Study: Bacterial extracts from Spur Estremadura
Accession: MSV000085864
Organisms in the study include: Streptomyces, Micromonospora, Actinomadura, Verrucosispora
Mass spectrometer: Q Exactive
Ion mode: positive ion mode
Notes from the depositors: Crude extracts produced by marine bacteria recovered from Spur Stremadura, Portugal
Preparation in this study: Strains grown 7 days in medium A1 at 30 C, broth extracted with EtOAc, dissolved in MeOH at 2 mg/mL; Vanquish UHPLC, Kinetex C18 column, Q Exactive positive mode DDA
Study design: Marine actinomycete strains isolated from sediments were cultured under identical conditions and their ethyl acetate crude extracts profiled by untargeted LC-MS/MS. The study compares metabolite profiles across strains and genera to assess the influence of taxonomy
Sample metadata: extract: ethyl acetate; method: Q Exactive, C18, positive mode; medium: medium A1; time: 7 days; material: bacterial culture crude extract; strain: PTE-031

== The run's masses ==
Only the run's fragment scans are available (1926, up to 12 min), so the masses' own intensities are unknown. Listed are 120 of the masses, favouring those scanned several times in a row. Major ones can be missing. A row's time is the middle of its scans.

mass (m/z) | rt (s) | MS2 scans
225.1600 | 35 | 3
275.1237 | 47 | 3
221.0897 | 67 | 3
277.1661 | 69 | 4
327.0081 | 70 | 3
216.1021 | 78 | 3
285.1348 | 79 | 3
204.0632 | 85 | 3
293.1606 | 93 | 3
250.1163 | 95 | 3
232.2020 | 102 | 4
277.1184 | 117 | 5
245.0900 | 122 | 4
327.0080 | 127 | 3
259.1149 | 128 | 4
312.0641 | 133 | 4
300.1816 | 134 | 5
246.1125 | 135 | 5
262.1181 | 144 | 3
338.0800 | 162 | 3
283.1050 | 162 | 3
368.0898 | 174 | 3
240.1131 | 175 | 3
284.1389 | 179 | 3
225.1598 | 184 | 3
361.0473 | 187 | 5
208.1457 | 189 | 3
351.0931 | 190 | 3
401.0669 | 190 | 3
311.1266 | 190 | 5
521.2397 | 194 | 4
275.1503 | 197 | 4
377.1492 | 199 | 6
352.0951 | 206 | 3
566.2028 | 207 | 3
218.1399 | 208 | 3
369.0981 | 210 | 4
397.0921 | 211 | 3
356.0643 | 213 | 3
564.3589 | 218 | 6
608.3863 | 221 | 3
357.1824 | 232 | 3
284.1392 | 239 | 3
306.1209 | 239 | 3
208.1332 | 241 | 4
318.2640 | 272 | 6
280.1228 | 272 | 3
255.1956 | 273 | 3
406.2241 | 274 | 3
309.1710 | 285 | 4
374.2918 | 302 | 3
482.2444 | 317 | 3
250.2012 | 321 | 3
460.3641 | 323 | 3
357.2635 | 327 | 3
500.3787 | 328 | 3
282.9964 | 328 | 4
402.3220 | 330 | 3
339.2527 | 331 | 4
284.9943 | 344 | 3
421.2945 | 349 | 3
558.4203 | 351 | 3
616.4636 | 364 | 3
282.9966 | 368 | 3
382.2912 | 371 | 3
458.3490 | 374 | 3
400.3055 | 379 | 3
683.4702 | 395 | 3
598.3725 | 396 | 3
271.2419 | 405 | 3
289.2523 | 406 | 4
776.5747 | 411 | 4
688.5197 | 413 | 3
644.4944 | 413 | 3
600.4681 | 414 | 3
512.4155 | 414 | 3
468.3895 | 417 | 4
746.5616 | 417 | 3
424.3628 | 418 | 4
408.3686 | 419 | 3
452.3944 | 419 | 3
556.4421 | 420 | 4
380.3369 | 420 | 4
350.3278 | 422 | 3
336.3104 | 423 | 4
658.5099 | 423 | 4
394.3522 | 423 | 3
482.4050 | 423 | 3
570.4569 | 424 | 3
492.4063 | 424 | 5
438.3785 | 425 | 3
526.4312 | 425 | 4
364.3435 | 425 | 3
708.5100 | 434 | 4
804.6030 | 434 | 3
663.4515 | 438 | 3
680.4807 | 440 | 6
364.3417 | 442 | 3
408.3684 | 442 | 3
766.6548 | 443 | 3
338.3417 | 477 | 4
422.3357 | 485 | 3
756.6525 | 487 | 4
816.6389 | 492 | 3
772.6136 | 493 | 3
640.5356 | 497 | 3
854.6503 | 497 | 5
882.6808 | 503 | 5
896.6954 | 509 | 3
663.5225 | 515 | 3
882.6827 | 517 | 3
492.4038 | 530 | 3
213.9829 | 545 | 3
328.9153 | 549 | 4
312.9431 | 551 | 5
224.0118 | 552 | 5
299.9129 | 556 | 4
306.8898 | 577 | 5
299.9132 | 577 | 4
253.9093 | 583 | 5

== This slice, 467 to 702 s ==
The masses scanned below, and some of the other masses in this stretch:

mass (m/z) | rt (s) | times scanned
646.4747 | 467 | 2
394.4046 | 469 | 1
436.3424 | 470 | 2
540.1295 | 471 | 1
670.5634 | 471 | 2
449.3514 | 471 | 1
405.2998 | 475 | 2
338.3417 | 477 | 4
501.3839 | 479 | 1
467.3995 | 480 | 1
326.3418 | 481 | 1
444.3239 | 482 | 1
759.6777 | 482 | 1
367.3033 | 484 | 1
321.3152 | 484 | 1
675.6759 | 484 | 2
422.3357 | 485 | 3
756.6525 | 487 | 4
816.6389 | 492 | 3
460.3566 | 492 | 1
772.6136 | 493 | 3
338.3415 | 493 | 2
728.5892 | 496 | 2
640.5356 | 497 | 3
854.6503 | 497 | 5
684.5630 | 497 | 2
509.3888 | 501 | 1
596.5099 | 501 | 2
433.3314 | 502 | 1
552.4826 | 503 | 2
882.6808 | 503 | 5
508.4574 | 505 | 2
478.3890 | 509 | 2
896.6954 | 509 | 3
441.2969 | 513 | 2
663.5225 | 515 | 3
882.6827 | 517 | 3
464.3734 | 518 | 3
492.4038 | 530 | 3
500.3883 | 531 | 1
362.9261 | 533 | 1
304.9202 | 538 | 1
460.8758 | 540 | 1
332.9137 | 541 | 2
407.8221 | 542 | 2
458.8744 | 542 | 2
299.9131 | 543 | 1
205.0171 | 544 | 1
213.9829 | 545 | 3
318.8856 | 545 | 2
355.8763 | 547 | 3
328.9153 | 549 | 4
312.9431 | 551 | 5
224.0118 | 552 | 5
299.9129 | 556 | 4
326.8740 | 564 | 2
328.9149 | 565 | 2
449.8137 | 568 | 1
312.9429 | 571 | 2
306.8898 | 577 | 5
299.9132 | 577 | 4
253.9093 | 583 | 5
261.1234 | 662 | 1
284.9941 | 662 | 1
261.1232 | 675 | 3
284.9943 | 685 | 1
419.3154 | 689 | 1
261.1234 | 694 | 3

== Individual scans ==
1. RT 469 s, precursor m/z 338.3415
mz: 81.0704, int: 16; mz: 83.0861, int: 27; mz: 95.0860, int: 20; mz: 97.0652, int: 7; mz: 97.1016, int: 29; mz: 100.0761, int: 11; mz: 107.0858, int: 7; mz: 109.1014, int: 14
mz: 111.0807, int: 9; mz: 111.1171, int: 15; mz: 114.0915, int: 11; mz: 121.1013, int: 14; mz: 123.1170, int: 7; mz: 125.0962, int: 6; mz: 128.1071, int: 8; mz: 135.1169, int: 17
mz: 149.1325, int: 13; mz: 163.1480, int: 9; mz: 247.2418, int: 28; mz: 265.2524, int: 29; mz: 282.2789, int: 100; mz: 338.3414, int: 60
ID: Ion formula C22H44NO+; adduct and structure open. Confidence 0.95.
Assigned peaks: m/z 338.3414 C22H44NO+ precursor | m/z 282.2789 C18H36NO+ (loss of C4H8) | m/z 265.2524 C18H33O+ (loss of C4H11N) | m/z 163.1480 C12H19+ | m/z 149.1325 C11H17+ | m/z 135.1169 C10H15+ | m/z 128.1071 C7H14NO+ | m/z 125.0962 C8H13O+ | m/z 123.1170 C9H15+ | m/z 121.1013 C9H13+ | m/z 114.0915 C6H12NO+ | m/z 111.1171 C8H15+ | m/z 111.0807 C7H11O+ | m/z 109.1014 C8H13+ | m/z 107.0858 C8H11+ | m/z 100.0761 C5H10NO+ | m/z 97.1016 C7H13+ | m/z 97.0652 C6H9O+ | m/z 95.0860 C7H11+ | m/z 83.0861 C6H11+ | m/z 81.0704 C6H9+

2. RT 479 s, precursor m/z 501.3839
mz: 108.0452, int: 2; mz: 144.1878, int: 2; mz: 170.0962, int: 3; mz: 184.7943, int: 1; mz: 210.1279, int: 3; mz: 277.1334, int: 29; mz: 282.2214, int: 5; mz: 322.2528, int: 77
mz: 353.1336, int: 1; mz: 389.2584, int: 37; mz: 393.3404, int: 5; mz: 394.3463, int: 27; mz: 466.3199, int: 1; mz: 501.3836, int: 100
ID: Best ion formula, uncertain: C34H49N2O+. Confidence 0.70.
Assigned peaks: m/z 501.3836 C34H49N2O+ precursor | m/z 394.3463 C28H44N+ | m/z 389.2584 C26H33N2O+ | m/z 322.2528 C23H32N+ | m/z 282.2214 C20H28N+ | m/z 277.1334 C18H17N2O+

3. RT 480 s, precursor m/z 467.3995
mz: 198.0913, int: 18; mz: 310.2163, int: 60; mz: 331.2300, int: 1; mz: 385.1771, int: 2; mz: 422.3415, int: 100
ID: Ion formula C31H51N2O+; adduct and structure open. Confidence 0.96.
Assigned peaks: m/z 422.3415 C29H44NO+ (loss of C2H7N) | m/z 310.2163 C21H28NO+ | m/z 198.0913 C13H12NO+

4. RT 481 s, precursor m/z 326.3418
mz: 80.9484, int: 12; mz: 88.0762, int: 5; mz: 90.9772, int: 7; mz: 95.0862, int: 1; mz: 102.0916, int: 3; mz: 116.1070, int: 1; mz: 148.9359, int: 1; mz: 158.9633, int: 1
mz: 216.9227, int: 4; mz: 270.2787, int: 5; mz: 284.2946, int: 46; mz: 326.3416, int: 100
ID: Likely formula C21H43NO ([M+H]+, ion C21H44NO+). Confidence 0.74.
Ranked candidates for C21H43NO [M+H]+: N-propyloctadecanamide, CCCCCCCCCCCCCCCCCC(=O)NCCC 28% | other 72%
Assigned peaks: m/z 326.3416 C21H44NO+ precursor | m/z 284.2946 C18H38NO+ (loss of C3H6) | m/z 270.2787 C17H36NO+ (loss of C4H8) | m/z 102.0916 C5H12NO+ | m/z 88.0762 C4H10NO+

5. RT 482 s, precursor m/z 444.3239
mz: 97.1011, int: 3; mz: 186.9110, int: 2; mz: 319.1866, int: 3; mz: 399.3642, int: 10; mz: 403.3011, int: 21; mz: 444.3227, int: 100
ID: Ion formula C29H43NNaO+; adduct and structure open. Another ion of the same compound would help confirm this. Confidence 0.98.
Assigned peaks: m/z 444.3227 C29H43NNaO+ precursor | m/z 403.3011 C29H39O+ | m/z 97.1011 C7H13+

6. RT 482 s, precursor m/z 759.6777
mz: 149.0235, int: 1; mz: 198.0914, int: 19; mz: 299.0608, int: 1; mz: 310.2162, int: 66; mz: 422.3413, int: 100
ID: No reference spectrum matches. Formula candidates: C51H87N2O2+, score 0.20.

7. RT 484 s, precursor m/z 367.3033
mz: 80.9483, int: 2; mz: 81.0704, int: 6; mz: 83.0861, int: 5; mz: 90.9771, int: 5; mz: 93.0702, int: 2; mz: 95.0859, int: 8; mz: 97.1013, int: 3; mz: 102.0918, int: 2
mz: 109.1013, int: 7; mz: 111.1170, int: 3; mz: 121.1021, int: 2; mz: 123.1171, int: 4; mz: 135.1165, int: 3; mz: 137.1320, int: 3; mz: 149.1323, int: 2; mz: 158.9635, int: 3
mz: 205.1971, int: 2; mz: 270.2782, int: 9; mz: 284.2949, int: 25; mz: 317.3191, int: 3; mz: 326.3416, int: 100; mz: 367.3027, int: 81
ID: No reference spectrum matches. No confident formula. Small ions: 109.1013 C8H13+, 95.0859 C7H11+, 81.0704 C6H9+.

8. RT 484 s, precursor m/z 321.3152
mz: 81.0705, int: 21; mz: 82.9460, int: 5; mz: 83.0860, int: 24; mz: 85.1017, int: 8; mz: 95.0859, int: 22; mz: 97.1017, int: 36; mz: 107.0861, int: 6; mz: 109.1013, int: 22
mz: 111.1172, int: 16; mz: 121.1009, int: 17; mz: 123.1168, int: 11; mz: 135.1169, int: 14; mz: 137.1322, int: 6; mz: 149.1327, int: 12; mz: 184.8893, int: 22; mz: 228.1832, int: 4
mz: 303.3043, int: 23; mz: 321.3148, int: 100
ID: Ion formula C22H41O+; adduct and structure open. Confidence 1.00. Likely class: Fatty Acyls. Possibly formed in the source.
Assigned peaks: m/z 321.3148 C22H41O+ precursor | m/z 303.3043 C22H39+ (loss of H2O) | m/z 149.1327 C11H17+ | m/z 137.1322 C10H17+ | m/z 135.1169 C10H15+ | m/z 123.1168 C9H15+ | m/z 121.1009 C9H13+ | m/z 111.1172 C8H15+ | m/z 109.1013 C8H13+ | m/z 107.0861 C8H11+ | m/z 97.1017 C7H13+ | m/z 95.0859 C7H11+ | m/z 85.1017 C6H13+ | m/z 83.0860 C6H11+ | m/z 81.0705 C6H9+

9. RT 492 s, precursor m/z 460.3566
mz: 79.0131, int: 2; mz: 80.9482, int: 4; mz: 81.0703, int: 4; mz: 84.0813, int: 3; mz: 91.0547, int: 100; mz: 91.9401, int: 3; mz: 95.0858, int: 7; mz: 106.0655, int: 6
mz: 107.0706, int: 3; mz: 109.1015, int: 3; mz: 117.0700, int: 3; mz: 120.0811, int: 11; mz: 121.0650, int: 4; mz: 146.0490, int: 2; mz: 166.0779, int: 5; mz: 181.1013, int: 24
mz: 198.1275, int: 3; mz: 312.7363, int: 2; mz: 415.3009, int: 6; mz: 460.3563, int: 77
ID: Likely formula C32H45NO ([M+H]+, ion C32H46NO+). Confidence 0.78.
Assigned peaks: m/z 460.3563 C32H46NO+ precursor | m/z 415.3009 C30H39O+ (loss of C2H7N) | m/z 181.1013 C14H13+ | m/z 121.0650 C8H9O+ | m/z 120.0811 C8H10N+ | m/z 106.0655 C7H8N+ | m/z 95.0858 C7H11+ | m/z 91.0547 C7H7+ | m/z 81.0703 C6H9+

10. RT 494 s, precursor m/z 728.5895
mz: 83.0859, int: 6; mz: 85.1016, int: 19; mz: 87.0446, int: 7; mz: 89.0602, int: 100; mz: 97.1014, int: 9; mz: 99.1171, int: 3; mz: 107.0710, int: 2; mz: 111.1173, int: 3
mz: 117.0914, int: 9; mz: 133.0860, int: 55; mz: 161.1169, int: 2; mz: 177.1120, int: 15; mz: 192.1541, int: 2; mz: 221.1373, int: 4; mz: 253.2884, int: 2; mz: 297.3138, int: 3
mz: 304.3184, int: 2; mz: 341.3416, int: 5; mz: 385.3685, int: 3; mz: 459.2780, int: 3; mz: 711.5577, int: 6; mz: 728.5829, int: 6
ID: [M+NH4]+ of C38H78O11; a weak lead is CCCCCCCCCCCCCCCCCCOCCOCCOCCOCCOCCOCCOCCOCCOCCOCCO or something close to it. Confidence 0.53. Likely class: Organooxygen compounds.
Assigned peaks: m/z 728.5829 C38H82NO11+ precursor | m/z 711.5577 C38H79O11+ (loss of NH3) | m/z 341.3416 C22H45O2+ | m/z 117.0914 C6H13O2+ | m/z 97.1014 C7H13+ | m/z 87.0446 C4H7O2+ | m/z 85.1016 C6H13+ | m/z 83.0859 C6H11+

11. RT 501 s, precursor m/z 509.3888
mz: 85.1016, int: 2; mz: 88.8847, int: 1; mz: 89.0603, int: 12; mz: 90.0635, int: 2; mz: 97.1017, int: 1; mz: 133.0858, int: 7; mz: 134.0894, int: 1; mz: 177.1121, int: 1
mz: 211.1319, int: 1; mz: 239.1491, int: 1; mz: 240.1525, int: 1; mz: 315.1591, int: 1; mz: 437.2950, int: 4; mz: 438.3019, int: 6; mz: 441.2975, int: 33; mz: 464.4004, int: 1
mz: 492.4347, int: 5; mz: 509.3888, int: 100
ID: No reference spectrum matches. No confident formula. Small ions: 89.0603 C4H9O2+, 85.1016 C6H13+. Possible markers: 89.0603 (polyethylene glycol unit).

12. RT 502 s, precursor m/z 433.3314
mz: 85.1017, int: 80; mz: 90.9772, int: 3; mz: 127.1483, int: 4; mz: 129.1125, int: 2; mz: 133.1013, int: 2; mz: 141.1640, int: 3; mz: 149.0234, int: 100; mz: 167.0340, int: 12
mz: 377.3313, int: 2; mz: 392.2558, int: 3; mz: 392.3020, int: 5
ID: Likely formula C27H44O4 ([M+H]+, ion C27H45O4+). Confidence 0.97.
Assigned peaks: m/z 167.0340 C8H7O4+ | m/z 149.0234 C8H5O3+ | m/z 127.1483 C9H19+ | m/z 85.1017 C6H13+

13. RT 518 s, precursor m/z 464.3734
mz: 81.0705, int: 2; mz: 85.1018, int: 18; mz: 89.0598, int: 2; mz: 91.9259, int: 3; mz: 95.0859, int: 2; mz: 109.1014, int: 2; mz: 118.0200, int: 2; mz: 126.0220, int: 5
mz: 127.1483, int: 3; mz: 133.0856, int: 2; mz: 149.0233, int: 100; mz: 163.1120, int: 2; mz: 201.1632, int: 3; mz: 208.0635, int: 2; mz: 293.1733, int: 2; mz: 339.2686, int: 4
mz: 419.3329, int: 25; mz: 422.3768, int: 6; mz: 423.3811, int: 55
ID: Ion formula C28H50NO4+; adduct and structure open. Confidence 0.93. Likely class: Benzene and substituted derivatives.
Assigned peaks: m/z 149.0233 C8H5O3+ | m/z 85.1018 C6H13+

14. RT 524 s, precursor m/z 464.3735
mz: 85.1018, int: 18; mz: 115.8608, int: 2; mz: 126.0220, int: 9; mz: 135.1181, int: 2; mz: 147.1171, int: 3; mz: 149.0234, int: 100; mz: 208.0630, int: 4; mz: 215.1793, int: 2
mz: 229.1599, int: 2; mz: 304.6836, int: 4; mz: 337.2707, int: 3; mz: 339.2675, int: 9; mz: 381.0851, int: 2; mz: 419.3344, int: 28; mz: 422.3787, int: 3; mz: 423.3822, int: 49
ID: Ion formula C28H50NO4+; adduct and structure open. Confidence 0.92. Likely class: Benzene and substituted derivatives.
Ranked candidates for C28H46O4 [M+NH4]+: Didecyl phthalate, CCCCCCCCCCOC(=O)c1ccccc1C(=O)OCCCCCCCCCC 13% | 2-(15-methyl-6-propylhexadecan-7-yl)oxycarbonylbenzoic acid, CCCCCC(CCC)C(CCCCCCCC(C)C)OC(=O)c1ccccc1C(=O)O 4% | 2-(6-propylheptadecan-7-yloxycarbonyl)benzoic acid, CCCCCCCCCCC(OC(=O)c1ccccc1C(=O)O)C(CCC)CCCCC 4% | other 79%
Assigned peaks: m/z 149.0234 C8H5O3+ | m/z 85.1018 C6H13+

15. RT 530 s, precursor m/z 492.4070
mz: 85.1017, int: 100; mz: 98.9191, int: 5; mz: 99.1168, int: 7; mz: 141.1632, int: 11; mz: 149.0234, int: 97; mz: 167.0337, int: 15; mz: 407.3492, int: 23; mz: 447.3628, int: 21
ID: Likely formula C30H50O4 ([M+NH4]+, ion C30H54NO4+). Confidence 0.93. Likely class: Benzene and substituted derivatives.
Ranked candidates for C30H50O4 [M+NH4]+: Diundecyl phthalate, CCCCCCCCCCCOC(=O)c1ccccc1C(=O)OCCCCCCCCCCC 4% | bis(9-methyldecyl) benzene-1,4-dicarboxylate, CC(C)CCCCCCCCOC(=O)c1ccc(C(=O)OCCCCCCCCC(C)C)cc1 3% | CCCCCCCCCCCCOC(=O)c1ccc(C(=O)OCCCCCCCCCC)cc1 (in silico) 3% | other 90%
Assigned peaks: m/z 167.0337 C8H7O4+ | m/z 149.0234 C8H5O3+ | m/z 141.1632 C10H21+ | m/z 99.1168 C7H15+ | m/z 85.1017 C6H13+

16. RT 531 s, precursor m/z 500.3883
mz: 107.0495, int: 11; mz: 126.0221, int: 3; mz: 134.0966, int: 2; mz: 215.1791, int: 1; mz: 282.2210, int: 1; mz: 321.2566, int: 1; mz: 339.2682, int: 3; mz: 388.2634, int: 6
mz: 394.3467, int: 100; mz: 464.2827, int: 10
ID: Best ion formula, uncertain: C35H50NO+. Confidence 0.51.
Assigned peaks: m/z 394.3467 C28H44N+ | m/z 388.2634 C27H34NO+ | m/z 107.0495 C7H7O+

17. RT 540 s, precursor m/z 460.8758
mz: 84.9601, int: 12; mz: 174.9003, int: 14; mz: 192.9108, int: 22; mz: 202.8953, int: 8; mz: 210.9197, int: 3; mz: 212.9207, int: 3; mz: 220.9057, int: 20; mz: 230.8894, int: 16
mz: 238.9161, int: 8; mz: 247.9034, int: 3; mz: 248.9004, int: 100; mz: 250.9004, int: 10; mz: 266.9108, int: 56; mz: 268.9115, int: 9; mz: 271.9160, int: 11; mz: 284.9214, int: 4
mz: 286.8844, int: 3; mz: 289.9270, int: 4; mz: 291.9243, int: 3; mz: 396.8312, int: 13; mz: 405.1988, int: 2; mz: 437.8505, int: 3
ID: Likely inorganic or metal-containing ion. Confidence 0.80.

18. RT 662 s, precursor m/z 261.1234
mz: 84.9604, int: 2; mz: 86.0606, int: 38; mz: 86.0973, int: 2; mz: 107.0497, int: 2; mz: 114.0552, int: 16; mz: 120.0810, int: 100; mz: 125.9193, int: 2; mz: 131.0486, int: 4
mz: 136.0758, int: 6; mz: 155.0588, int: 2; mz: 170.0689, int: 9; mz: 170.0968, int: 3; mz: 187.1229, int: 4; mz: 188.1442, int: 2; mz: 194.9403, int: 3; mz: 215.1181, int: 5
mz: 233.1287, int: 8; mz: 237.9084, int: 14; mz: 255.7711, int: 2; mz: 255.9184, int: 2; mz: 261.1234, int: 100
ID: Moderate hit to cyclo(Phe-4-Hyp), O=C1NC(Cc2ccccc2)C(=O)N2CC(O)CC12; C14H16N2O3 as [M+H]+. The formula is firmer than the structure. Could also be cyclo(-L-Phe-D-6-Hyp) (O=C1C(Cc2ccccc2)NC(=O)C2(O)CCCN12). Class: Carboxylic acids and derivatives.
Assigned peaks: m/z 261.1234 C14H17N2O3+ precursor | m/z 233.1287 C13H17N2O2+ (loss of CO) | m/z 215.1181 C13H15N2O+ (loss of CH2O2) | m/z 187.1229 C12H15N2+ (loss of C2H2O3) | m/z 131.0486 C9H7O+ | m/z 120.0810 C8H10N+ | m/z 114.0552 C5H8NO2+

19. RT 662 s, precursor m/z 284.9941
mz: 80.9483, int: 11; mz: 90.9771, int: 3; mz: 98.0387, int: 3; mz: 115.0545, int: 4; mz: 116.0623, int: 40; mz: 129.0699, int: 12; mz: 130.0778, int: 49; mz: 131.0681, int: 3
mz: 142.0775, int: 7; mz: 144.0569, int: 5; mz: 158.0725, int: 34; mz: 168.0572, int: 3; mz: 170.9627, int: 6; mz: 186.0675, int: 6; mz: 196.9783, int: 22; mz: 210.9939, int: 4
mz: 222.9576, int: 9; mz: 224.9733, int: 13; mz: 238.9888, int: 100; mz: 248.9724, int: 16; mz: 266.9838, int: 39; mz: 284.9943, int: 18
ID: Likely metal adduct ion. Confidence 0.57.

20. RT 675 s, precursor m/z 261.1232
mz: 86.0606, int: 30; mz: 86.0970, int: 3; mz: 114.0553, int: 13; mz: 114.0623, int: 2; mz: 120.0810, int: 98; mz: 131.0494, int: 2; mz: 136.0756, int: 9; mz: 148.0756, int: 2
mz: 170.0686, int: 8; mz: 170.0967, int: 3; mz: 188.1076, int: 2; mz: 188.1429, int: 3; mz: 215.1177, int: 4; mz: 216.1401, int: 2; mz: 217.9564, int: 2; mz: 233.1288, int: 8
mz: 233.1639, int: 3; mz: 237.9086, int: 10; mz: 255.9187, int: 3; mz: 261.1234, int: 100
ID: C14H16N2O3, [M+H]+: cyclo(Phe-4-Hyp) or an isomer (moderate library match). O=C1NC(Cc2ccccc2)C(=O)N2CC(O)CC12 Alternative with the same formula: cyclo(-L-Phe-D-6-Hyp) (O=C1C(Cc2ccccc2)NC(=O)C2(O)CCCN12). (Organic acids and derivatives / Carboxylic acids and derivatives).
Assigned peaks: m/z 261.1234 C14H17N2O3+ precursor | m/z 233.1288 C13H17N2O2+ (loss of CO) | m/z 215.1177 C13H15N2O+ (loss of CH2O2) | m/z 131.0494 C9H7O+ | m/z 120.0810 C8H10N+ | m/z 114.0553 C5H8NO2+

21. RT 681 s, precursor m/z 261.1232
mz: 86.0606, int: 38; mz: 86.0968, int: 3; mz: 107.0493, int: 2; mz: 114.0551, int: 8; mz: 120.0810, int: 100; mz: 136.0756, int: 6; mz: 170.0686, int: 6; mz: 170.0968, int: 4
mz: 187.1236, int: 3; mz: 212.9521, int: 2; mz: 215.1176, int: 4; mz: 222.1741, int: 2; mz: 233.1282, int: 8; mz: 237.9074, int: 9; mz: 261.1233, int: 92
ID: [M+H]+ of C14H16N2O3. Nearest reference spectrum cyclo(-L-Phe-D-6-Hyp), O=C1C(Cc2ccccc2)NC(=O)C2(O)CCCN12; the fit is partial, so an isomer is as likely. Alternative with the same formula: cyclo(Phe-4-Hyp) (O=C1NC(Cc2ccccc2)C(=O)N2CC(O)CC12). (Carboxylic acids and derivatives).
Assigned peaks: m/z 261.1233 C14H17N2O3+ precursor | m/z 215.1176 C13H15N2O+ (loss of CH2O2) | m/z 187.1236 C12H15N2+ (loss of C2H2O3) | m/z 170.0968 C12H12N+ (loss of C2H5NO3) | m/z 120.0810 C8H10N+ | m/z 114.0551 C5H8NO2+ | m/z 86.0606 C4H8NO+

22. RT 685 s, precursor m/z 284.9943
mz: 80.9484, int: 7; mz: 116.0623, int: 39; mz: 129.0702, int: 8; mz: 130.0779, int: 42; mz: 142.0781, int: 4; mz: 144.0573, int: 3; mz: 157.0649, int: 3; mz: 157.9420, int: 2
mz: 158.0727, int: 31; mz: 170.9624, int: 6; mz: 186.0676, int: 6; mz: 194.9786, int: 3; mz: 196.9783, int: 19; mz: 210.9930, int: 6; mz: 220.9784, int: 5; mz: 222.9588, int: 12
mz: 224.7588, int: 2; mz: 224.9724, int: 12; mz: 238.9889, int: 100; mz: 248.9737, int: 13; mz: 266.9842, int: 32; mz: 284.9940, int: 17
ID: Likely metal adduct ion. Confidence 0.57.

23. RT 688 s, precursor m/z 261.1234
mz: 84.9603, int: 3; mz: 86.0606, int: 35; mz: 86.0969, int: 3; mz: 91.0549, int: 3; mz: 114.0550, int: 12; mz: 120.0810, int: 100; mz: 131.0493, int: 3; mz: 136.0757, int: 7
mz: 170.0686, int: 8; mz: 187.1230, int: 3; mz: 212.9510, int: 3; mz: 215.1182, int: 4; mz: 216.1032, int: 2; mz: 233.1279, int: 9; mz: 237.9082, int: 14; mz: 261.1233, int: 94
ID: Formula C14H16N2O3, ion [M+H]+. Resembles cyclo(Phe-4-Hyp) (C1C(O)CC2C(=O)NC(Cc3ccccc3)C(=O)N12) but not peak for peak; possibly an isomer. Could also be cyclo(-L-Phe-D-6-Hyp) (O=C1C(Cc2ccccc2)NC(=O)C2(O)CCCN12). Class: Organic acids and derivatives / Carboxylic acids and derivatives.
Assigned peaks: m/z 261.1233 C14H17N2O3+ precursor | m/z 233.1279 C13H17N2O2+ (loss of CO) | m/z 215.1182 C13H15N2O+ (loss of CH2O2) | m/z 187.1230 C12H15N2+ (loss of C2H2O3) | m/z 131.0493 C9H7O+ | m/z 120.0810 C8H10N+ | m/z 114.0550 C5H8NO2+

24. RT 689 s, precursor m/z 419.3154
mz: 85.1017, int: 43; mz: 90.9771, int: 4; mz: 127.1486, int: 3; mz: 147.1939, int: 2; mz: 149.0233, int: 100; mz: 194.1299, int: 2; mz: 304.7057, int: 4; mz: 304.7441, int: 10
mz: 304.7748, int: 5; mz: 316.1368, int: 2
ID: Likely Diisononyl phthalate, CC(C)CCCCCCOC(=O)c1ccccc1C(=O)OCCCCCCC(C)C or a close isomer (C26H42O4, [M+H]+). Confidence 0.84. Likely class: Benzene and substituted derivatives.
Ranked candidates for C26H42O4 [M+H]+: Diisononyl phthalate, CC(C)CCCCCCOC(=O)c1ccccc1C(=O)OCCCCCCC(C)C 31% | Bis(3,5,5-trimethylhexyl) phthalate, CC(CCOC(=O)c1ccccc1C(=O)OCCC(C)CC(C)(C)C)CC(C)(C)C 4% | other 65%
Assigned peaks: m/z 149.0233 C8H5O3+ | m/z 85.1017 C6H13+

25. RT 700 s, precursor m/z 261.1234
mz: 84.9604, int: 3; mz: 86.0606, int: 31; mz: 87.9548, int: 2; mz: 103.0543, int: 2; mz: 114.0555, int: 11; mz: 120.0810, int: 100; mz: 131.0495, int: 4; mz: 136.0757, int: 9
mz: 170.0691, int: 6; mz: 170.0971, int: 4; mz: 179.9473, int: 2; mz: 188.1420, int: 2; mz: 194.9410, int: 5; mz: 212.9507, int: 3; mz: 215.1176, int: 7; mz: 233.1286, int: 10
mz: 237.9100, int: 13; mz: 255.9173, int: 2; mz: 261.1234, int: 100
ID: Level 3: C14H16N2O3 | [M+H]+ | cyclo(Phe-4-Hyp) or isomer | O=C1NC(Cc2ccccc2)C(=O)N2CC(O)CC12 Alternative with the same formula: cyclo(-L-Phe-D-6-Hyp) (O=C1C(Cc2ccccc2)NC(=O)C2(O)CCCN12). Class: Organic acids and derivatives / Carboxylic acids and derivatives.
Assigned peaks: m/z 261.1234 C14H17N2O3+ precursor | m/z 233.1286 C13H17N2O2+ (loss of CO) | m/z 215.1176 C13H15N2O+ (loss of CH2O2) | m/z 131.0495 C9H7O+ | m/z 120.0810 C8H10N+ | m/z 114.0555 C5H8NO2+ | m/z 103.0543 C8H7+

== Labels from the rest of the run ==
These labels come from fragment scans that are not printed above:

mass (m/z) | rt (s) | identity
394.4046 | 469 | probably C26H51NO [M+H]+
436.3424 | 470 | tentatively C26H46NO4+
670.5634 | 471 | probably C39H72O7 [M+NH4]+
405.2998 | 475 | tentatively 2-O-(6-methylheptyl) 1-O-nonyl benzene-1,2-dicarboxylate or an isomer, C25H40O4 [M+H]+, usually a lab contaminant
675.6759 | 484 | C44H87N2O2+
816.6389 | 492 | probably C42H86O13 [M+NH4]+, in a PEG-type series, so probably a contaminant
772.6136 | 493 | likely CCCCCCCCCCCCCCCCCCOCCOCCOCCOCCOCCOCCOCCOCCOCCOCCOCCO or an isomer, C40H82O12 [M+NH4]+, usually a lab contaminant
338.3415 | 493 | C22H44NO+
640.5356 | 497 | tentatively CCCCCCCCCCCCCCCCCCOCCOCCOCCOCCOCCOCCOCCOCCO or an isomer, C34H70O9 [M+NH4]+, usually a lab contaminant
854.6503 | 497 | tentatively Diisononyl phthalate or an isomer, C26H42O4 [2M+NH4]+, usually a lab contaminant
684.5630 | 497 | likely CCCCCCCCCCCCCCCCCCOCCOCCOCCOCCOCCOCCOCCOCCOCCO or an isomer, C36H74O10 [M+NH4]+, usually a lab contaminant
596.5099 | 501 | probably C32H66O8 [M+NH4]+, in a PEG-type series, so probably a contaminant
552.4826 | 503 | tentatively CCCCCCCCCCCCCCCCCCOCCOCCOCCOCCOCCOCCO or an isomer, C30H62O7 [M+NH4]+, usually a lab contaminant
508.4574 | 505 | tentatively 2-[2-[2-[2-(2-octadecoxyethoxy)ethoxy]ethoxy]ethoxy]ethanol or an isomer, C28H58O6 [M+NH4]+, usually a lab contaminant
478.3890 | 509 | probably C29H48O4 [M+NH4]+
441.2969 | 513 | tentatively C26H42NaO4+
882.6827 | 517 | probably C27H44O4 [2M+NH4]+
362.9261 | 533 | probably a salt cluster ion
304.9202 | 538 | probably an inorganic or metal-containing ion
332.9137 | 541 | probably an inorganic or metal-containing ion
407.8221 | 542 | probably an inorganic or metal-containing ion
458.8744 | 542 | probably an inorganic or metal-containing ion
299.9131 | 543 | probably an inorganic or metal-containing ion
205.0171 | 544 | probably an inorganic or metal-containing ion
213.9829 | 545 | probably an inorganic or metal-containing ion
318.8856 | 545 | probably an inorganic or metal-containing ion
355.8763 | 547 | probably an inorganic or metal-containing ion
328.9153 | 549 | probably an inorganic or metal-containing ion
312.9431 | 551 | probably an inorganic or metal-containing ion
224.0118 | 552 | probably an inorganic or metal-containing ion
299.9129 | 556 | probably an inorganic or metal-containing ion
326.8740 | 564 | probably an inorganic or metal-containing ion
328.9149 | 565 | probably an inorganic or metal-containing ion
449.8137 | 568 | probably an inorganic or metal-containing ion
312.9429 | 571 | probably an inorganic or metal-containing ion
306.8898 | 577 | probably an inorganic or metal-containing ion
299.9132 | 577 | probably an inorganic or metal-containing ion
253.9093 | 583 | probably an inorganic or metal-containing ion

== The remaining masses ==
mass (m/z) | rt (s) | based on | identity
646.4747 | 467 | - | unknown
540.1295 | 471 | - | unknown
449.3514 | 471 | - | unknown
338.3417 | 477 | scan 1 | C22H44NO+
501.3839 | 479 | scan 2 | tentatively C34H49N2O+
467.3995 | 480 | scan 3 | C31H51N2O+
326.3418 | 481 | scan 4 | probably C21H43NO [M+H]+
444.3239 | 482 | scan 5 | probably C29H43NNaO+
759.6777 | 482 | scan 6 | unknown
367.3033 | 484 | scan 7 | unknown
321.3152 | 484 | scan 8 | C22H41O+
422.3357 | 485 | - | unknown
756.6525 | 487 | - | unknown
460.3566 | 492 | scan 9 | probably C32H45NO [M+H]+
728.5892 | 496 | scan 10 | tentatively CCCCCCCCCCCCCCCCCCOCCOCCOCCOCCOCCOCCOCCOCCOCCOCCO or an isomer, C38H78O11 [M+NH4]+, usually a lab contaminant
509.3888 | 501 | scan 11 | unknown
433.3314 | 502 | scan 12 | probably C27H44O4 [M+H]+
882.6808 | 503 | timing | probably [2M+NH4]+ of the molecule that gives 433.3314 (C27H44O4)
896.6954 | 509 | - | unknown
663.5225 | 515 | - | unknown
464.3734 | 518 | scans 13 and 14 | C28H50NO4+
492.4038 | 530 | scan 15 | probably C30H50O4 [M+NH4]+
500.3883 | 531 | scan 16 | tentatively C35H50NO+
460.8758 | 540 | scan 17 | probably an inorganic or metal-containing ion
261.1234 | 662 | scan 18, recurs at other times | tentatively cyclo(Phe-4-Hyp) or an isomer, C14H16N2O3 [M+H]+ (perhaps background, or a peak's tail)
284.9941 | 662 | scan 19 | probably a metal adduct ion
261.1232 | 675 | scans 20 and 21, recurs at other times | tentatively cyclo(Phe-4-Hyp) or an isomer, C14H16N2O3 [M+H]+ (perhaps background, or a peak's tail)
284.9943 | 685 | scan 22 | probably a metal adduct ion
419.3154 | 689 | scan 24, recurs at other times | likely Diisononyl phthalate or an isomer, C26H42O4 [M+H]+, usually a lab contaminant (perhaps background, or a peak's tail)
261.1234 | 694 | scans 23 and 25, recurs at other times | tentatively cyclo(Phe-4-Hyp) or an isomer, C14H16N2O3 [M+H]+ (perhaps background, or a peak's tail)

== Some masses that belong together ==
- At 502 s, 2 masses probably come from one molecule, C27H44O4: 433.3314 [M+H]+ and 882.6808 [2M+NH4]+.